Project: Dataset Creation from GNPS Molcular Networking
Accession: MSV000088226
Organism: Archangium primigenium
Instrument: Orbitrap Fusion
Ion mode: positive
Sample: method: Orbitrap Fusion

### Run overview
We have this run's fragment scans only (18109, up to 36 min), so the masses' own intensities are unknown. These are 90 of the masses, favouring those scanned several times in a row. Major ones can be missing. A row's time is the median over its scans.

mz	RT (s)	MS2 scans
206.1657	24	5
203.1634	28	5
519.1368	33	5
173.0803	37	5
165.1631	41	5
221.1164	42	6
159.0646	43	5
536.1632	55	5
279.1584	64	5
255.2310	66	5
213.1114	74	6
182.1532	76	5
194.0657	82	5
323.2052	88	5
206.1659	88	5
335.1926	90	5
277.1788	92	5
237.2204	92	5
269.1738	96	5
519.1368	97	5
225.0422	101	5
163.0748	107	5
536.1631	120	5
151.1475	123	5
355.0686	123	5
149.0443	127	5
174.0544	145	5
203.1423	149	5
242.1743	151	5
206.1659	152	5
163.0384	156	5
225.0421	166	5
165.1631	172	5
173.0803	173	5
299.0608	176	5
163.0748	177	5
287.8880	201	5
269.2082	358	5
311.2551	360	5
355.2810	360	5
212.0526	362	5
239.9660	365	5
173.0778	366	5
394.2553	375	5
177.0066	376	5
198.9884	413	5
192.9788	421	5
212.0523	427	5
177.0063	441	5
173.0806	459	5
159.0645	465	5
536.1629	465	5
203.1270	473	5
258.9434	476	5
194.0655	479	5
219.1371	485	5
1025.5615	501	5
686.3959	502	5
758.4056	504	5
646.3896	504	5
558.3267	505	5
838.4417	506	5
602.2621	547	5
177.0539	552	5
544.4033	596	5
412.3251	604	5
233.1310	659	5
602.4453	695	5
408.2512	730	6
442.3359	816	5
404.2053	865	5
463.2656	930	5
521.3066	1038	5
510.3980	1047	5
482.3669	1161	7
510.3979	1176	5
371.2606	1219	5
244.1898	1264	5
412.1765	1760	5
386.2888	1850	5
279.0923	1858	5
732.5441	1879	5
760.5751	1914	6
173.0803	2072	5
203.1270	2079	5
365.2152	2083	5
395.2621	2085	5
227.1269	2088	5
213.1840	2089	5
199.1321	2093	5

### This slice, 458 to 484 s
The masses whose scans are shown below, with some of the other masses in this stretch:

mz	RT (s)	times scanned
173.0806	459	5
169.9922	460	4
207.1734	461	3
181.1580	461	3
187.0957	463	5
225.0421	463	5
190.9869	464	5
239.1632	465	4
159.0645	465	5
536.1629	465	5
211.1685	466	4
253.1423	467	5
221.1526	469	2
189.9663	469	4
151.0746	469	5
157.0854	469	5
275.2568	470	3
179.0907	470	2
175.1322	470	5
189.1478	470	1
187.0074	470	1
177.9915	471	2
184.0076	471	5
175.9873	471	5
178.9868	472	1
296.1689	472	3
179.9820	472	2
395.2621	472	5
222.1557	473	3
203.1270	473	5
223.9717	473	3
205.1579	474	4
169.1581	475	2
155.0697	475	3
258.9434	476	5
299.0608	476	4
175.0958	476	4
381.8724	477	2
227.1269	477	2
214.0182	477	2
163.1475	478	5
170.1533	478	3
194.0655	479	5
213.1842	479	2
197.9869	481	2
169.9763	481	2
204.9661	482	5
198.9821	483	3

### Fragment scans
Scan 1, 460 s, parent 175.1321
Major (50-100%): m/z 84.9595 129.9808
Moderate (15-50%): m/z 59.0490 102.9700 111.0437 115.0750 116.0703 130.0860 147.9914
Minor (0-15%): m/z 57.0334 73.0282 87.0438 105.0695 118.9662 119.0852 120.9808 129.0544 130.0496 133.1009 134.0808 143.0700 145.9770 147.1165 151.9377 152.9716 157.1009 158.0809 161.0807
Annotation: Ion C9H19O3+, likely [M+H]+ of C9H18O3; structure open. Much of the strong signal is not assigned to this ion.

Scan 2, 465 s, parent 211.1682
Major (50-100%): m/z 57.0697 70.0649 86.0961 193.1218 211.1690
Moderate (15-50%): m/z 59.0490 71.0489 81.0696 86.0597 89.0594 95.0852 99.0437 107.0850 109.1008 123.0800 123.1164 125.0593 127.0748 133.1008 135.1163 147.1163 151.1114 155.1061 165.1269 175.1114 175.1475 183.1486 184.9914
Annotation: Precursor loses 2 H2O to 175.1475, C2H6O to 165.1269, C4H8 to 155.1061. Low-mass fragments fit 165.1269 C11H17O+, 155.1061 C9H15O2+, 151.1114 C10H15O+, 135.1163 C10H15+, 127.0748 C7H11O2+, 125.0593 C7H9O2+, 123.1164 C9H15+, 123.0800 C8H11O+, 109.1008 C8H13+, 107.0850 C8H11+, 99.0437 C5H7O2+, 95.0852 C7H11+, 89.0594 C4H9O2+, 81.0696 C6H9+, 71.0489 C4H7O+, 59.0490 C3H7O+, 57.0697 C4H9+. Possible markers: 89.0594 (polyethylene glycol unit). No formula scored well. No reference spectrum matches.

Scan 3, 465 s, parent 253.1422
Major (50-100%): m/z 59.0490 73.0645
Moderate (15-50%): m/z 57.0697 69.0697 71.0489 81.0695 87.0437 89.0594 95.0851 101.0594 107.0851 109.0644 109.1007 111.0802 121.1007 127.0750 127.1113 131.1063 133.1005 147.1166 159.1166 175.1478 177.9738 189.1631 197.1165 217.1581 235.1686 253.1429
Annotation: Ion C14H21O4+, likely [M+H]+ of C14H20O4; structure open.
Peak assignments:
253.1429 C14H21O4+ (precursor)
197.1165 C11H17O3+ (C3H4O lost)
175.1478 C13H19+ (CH2O4 lost)
159.1166 C12H15+ (C2H6O4 lost)
147.1166 C11H15+ (C3H6O4 lost)
131.1063 C7H15O2+ (C7H6O2 lost)
127.1113 C8H15O+ (C6H6O3 lost)
127.0750 C7H11O2+ (C7H10O2 lost)
121.1007 C9H13+ (C5H8O4 lost)
111.0802 C7H11O+ (C7H10O3 lost)
109.1007 C8H13+ (C6H8O4 lost)
109.0644 C7H9O+ (C7H12O3 lost)
107.0851 C8H11+ (C6H10O4 lost)
101.0594 C5H9O2+ (C9H12O2 lost)
95.0851 C7H11+ (C7H10O4 lost)
87.0437 C4H7O2+ (C10H14O2 lost)
81.0695 C6H9+ (C8H12O4 lost)
73.0645 C4H9O+ (C10H12O3 lost)
71.0489 C4H7O+ (C10H14O3 lost)
69.0697 C5H9+ (C9H12O4 lost)
59.0490 C3H7O+ (C11H14O3 lost)
57.0697 C4H9+ (C10H12O4 lost)

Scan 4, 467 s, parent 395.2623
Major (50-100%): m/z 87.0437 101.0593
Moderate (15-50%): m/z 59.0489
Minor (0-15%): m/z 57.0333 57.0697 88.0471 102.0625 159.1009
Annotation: Ion C19H39O8+, likely [M+H]+ of C19H38O8; structure open.
Peak assignments:
101.0593 C5H9O2+
87.0437 C4H7O2+
59.0489 C3H7O+

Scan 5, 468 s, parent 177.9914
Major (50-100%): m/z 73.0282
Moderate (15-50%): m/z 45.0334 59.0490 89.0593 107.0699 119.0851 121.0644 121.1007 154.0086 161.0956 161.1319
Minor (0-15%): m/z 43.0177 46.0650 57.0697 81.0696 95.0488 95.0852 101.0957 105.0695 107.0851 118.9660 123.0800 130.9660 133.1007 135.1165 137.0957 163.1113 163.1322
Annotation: Low-mass fragments fit 73.0282 C3H5O2+, 45.0334 C2H5O+, 43.0177 C2H3O+. No formula scored well. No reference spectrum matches.

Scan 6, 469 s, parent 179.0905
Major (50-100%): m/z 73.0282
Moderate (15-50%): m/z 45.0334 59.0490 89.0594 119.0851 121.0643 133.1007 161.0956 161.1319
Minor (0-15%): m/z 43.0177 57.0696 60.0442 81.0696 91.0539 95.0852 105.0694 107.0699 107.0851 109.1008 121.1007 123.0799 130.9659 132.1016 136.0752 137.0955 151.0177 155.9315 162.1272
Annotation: Ion C7H15O5+, likely [M+H]+ of C7H14O5; structure open.
Peak assignments:
107.0699 C4H11O3+ (C3H4O2 lost)
89.0594 C4H9O2+ (C3H6O3 lost)
81.0696 C6H9+
73.0282 C3H5O2+ (C4H10O3 lost)
59.0490 C3H7O+ (C4H8O4 lost)
57.0696 C4H9+ (C3H6O5 lost)
45.0334 C2H5O+ (C5H10O4 lost)
43.0177 C2H3O+ (C5H12O4 lost)

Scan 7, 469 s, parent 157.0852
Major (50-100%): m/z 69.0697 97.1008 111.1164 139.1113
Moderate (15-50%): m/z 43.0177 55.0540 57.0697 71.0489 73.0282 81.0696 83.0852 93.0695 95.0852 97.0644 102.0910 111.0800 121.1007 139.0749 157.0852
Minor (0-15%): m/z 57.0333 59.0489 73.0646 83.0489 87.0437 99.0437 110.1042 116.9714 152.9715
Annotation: Ion C8H13O3+, likely [M+H]+ of C8H12O3; structure open.
Peak assignments:
157.0852 C8H13O3+ (precursor)
139.0749 C8H11O2+ (H2O lost)
111.0800 C7H11O+ (CH2O2 lost)
99.0437 C5H7O2+ (C3H6O lost)
97.0644 C6H9O+ (C2H4O2 lost)
95.0852 C7H11+ (CH2O3 lost)
93.0695 C7H9+ (CH2O2 + H2O lost)
87.0437 C4H7O2+ (C4H6O lost)
83.0852 C6H11+ (C2H2O3 lost)
83.0489 C5H7O+ (C3H6O2 lost)
81.0696 C6H9+ (C2H4O3 lost)
73.0646 C4H9O+ (C4H4O2 lost)
73.0282 C3H5O2+ (C5H8O lost)
71.0489 C4H7O+ (C4H6O2 lost)
69.0697 C5H9+ (C3H4O3 lost)
59.0489 C3H7O+ (C5H6O2 lost)
57.0697 C4H9+ (C4H4O3 lost)
57.0333 C3H5O+ (C5H8O2 lost)
55.0540 C4H7+ (C4H6O3 lost)
43.0177 C2H3O+ (C6H10O2 lost)

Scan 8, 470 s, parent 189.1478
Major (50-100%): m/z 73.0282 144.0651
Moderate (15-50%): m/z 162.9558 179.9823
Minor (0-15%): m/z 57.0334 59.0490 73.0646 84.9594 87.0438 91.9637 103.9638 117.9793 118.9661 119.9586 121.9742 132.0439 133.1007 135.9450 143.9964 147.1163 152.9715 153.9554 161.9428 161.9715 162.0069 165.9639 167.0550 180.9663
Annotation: Best ion formula, uncertain: C10H21O3+. Another ion of the same compound would help confirm this. Much of the strong signal is not assigned to this ion.

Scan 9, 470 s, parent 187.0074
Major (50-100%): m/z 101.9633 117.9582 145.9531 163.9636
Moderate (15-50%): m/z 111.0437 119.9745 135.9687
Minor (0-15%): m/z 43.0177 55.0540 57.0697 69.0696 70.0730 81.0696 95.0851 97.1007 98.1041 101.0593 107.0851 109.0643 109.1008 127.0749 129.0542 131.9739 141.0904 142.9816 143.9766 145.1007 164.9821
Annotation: Low-mass fragments fit 111.0437 C6H7O2+, 43.0177 C2H3O+. No formula scored well. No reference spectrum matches.

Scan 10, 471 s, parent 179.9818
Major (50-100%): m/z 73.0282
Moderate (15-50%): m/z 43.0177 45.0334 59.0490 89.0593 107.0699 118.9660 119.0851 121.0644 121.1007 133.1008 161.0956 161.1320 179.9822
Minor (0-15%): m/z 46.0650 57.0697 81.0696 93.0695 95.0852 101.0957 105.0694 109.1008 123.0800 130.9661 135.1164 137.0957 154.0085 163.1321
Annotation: No formula scored well. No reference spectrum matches.

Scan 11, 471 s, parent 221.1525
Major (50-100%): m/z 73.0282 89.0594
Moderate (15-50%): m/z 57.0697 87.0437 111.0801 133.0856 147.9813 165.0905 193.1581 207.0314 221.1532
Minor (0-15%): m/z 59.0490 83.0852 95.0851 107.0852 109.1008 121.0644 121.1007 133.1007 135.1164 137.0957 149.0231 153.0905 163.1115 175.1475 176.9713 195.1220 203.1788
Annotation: Ion C14H21O2+, likely [M+H]+ of C14H20O2; structure open.
Peak assignments:
221.1532 C14H21O2+ (precursor)
193.1581 C13H21O+ (CO lost)
175.1475 C13H19+ (CH2O2 lost)
165.0905 C10H13O2+ (C4H8 lost)
163.1115 C11H15O+ (C3H6O lost)
153.0905 C9H13O2+ (C5H8 lost)
137.0957 C9H13O+ (C5H8O lost)
135.1164 C10H15+ (C4H6O2 lost)
121.1007 C9H13+ (C5H8O2 lost)
121.0644 C8H9O+ (C6H12O lost)
111.0801 C7H11O+ (C7H10O lost)
109.1008 C8H13+ (C6H8O2 lost)
107.0852 C8H11+ (C6H10O2 lost)
95.0851 C7H11+ (C7H10O2 lost)
87.0437 C4H7O2+ (C10H14 lost)
83.0852 C6H11+ (C8H10O2 lost)
73.0282 C3H5O2+ (C11H16 lost)
59.0490 C3H7O+ (C11H14O lost)
57.0697 C4H9+ (C10H12O2 lost)

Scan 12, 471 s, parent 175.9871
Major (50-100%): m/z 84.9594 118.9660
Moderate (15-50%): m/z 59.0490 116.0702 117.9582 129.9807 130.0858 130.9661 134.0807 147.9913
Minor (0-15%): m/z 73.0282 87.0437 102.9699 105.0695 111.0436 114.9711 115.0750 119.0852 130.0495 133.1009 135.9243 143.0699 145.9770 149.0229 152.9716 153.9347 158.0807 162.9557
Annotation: Precursor loses CO to 147.9913, CH2O to 145.9770, CH3NO to 130.9661, CH2O2 to 129.9807. No formula scored well. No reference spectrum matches.

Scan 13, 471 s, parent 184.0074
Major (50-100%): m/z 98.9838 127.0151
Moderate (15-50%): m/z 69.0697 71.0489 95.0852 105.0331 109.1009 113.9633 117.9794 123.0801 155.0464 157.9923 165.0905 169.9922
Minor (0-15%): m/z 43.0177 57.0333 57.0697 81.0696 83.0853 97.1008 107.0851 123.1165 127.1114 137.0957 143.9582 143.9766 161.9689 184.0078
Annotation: Low-mass fragments fit 57.0333 C3H5O+, 43.0177 C2H3O+. No formula scored well. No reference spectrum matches.

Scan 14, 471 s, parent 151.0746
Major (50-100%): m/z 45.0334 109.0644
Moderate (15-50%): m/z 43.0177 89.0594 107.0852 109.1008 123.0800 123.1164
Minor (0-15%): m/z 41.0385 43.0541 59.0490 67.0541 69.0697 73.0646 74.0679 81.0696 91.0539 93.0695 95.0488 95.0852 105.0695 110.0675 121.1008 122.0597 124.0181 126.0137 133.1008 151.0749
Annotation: Ion C9H11O2+, likely [M+H]+ of C9H10O2; structure open.
Peak assignments:
151.0749 C9H11O2+ (precursor)
123.0800 C8H11O+ (CO lost)
109.0644 C7H9O+ (C2H2O lost)
107.0852 C8H11+ (CO2 lost)
105.0695 C8H9+ (CH2O2 lost)
95.0852 C7H11+ (C2O2 lost)
95.0488 C6H7O+ (C3H4O lost)
93.0695 C7H9+ (C2H2O2 lost)
81.0696 C6H9+ (C3H2O2 lost)
59.0490 C3H7O+ (C6H4O lost)
45.0334 C2H5O+ (C7H6O lost)
43.0541 C3H7+ (C6H4O2 lost)
43.0177 C2H3O+ (C7H8O lost)
Possible structures for C9H10O2 [M+H]+ (probability):
p-Tolyl acetate, CC(=O)Oc1ccc(C)cc1: 0.04
Acetoanisole, COc1ccc(C(C)=O)cc1: 0.04
o-Tolyl acetate, CC(=O)Oc1ccccc1C: 0.04
not listed: 0.88

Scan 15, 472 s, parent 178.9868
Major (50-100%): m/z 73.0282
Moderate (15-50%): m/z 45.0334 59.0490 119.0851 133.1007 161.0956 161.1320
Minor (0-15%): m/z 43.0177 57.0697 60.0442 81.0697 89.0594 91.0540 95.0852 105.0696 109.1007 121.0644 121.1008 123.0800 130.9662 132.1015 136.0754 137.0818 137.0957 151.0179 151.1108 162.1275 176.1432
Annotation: Low-mass fragments fit 43.0177 C2H3O+. No formula scored well. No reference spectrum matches.

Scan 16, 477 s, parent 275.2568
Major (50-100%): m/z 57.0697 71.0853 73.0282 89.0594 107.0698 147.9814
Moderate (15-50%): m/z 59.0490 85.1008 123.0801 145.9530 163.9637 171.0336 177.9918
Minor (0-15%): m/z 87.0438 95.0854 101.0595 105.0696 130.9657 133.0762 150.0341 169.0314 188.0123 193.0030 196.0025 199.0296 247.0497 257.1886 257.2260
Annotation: Ion C16H35O3+, likely [M+H]+ of C16H34O3; structure open.
Peak assignments:
107.0698 C4H11O3+ (C12H24 lost)
101.0595 C5H9O2+
95.0854 C7H11+
87.0438 C4H7O2+
85.1008 C6H13+ (C10H22O3 lost)
73.0282 C3H5O2+
71.0853 C5H11+
59.0490 C3H7O+
57.0697 C4H9+
Possible structures for C16H34O3 [M+H]+ (probability):
2-(2-dodecoxyethoxy)ethanol, CCCCCCCCCCCCOCCOCCO: 0.11
not listed: 0.89

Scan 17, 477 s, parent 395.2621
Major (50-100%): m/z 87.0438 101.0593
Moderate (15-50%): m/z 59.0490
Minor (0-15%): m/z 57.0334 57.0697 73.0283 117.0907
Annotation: Ion C19H39O8+, likely [M+H]+ of C19H38O8; structure open.
Peak assignments:
117.0907 C6H13O2+
101.0593 C5H9O2+
87.0438 C4H7O2+
59.0490 C3H7O+

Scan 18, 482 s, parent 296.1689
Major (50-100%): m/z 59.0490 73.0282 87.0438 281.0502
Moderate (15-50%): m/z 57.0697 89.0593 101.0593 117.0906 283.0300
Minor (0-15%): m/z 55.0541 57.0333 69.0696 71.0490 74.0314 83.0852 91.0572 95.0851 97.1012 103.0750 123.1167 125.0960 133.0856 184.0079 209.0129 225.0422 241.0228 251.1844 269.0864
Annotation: Ion C12H26NO7+, likely [M+NH4]+ of C12H22O7; structure open.
Peak assignments:
125.0960 C8H13O+
123.1167 C9H15+
117.0906 C6H13O2+ (C6H13NO5 lost)
103.0750 C5H11O2+ (C7H15NO5 lost)
101.0593 C5H9O2+ (C7H17NO5 lost)
97.1012 C7H13+ (C5H13NO7 lost)
95.0851 C7H11+
89.0593 C4H9O2+
87.0438 C4H7O2+
83.0852 C6H11+
73.0282 C3H5O2+
71.0490 C4H7O+
69.0696 C5H9+
59.0490 C3H7O+
57.0697 C4H9+
57.0333 C3H5O+
55.0541 C4H7+

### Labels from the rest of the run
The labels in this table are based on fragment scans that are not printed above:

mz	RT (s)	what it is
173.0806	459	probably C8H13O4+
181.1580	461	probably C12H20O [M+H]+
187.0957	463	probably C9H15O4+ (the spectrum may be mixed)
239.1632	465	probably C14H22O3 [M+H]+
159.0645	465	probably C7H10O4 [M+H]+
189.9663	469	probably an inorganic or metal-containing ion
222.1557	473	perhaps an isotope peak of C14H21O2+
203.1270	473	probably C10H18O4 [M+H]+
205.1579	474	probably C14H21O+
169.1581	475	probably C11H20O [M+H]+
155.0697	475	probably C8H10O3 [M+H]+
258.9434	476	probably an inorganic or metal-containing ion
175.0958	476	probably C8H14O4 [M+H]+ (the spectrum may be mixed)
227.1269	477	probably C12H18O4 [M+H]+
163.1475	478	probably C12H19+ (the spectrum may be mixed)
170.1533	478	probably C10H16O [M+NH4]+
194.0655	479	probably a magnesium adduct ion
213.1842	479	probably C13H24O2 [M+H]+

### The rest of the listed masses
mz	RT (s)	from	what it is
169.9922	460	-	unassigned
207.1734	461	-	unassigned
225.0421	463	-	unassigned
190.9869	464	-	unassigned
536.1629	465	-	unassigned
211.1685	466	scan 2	unassigned
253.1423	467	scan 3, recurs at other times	probably C14H20O4 [M+H]+ (perhaps background, or a peak's tail)
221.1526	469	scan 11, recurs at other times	probably C14H20O2 [M+H]+ (perhaps background, or a peak's tail)
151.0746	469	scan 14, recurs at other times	probably C9H10O2 [M+H]+ (perhaps background, or a peak's tail)
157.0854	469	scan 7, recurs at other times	probably C8H12O3 [M+H]+ (perhaps background, or a peak's tail)
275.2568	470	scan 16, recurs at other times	probably C16H34O3 [M+H]+ (perhaps background, or a peak's tail)
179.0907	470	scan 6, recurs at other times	probably C7H14O5 [M+H]+ (perhaps background, or a peak's tail)
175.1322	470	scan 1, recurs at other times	probably C9H18O3 [M+H]+ (the spectrum may be mixed) (perhaps background, or a peak's tail)
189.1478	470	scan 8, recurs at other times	tentatively C10H21O3+ (the spectrum may be mixed) (perhaps background, or a peak's tail)
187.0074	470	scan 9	unassigned
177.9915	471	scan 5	unassigned
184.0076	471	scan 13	unassigned
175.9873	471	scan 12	unassigned
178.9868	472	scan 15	unassigned
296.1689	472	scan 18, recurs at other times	probably C12H22O7 [M+NH4]+ (perhaps background, or a peak's tail)
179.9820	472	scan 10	unassigned
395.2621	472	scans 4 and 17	probably C19H38O8 [M+H]+
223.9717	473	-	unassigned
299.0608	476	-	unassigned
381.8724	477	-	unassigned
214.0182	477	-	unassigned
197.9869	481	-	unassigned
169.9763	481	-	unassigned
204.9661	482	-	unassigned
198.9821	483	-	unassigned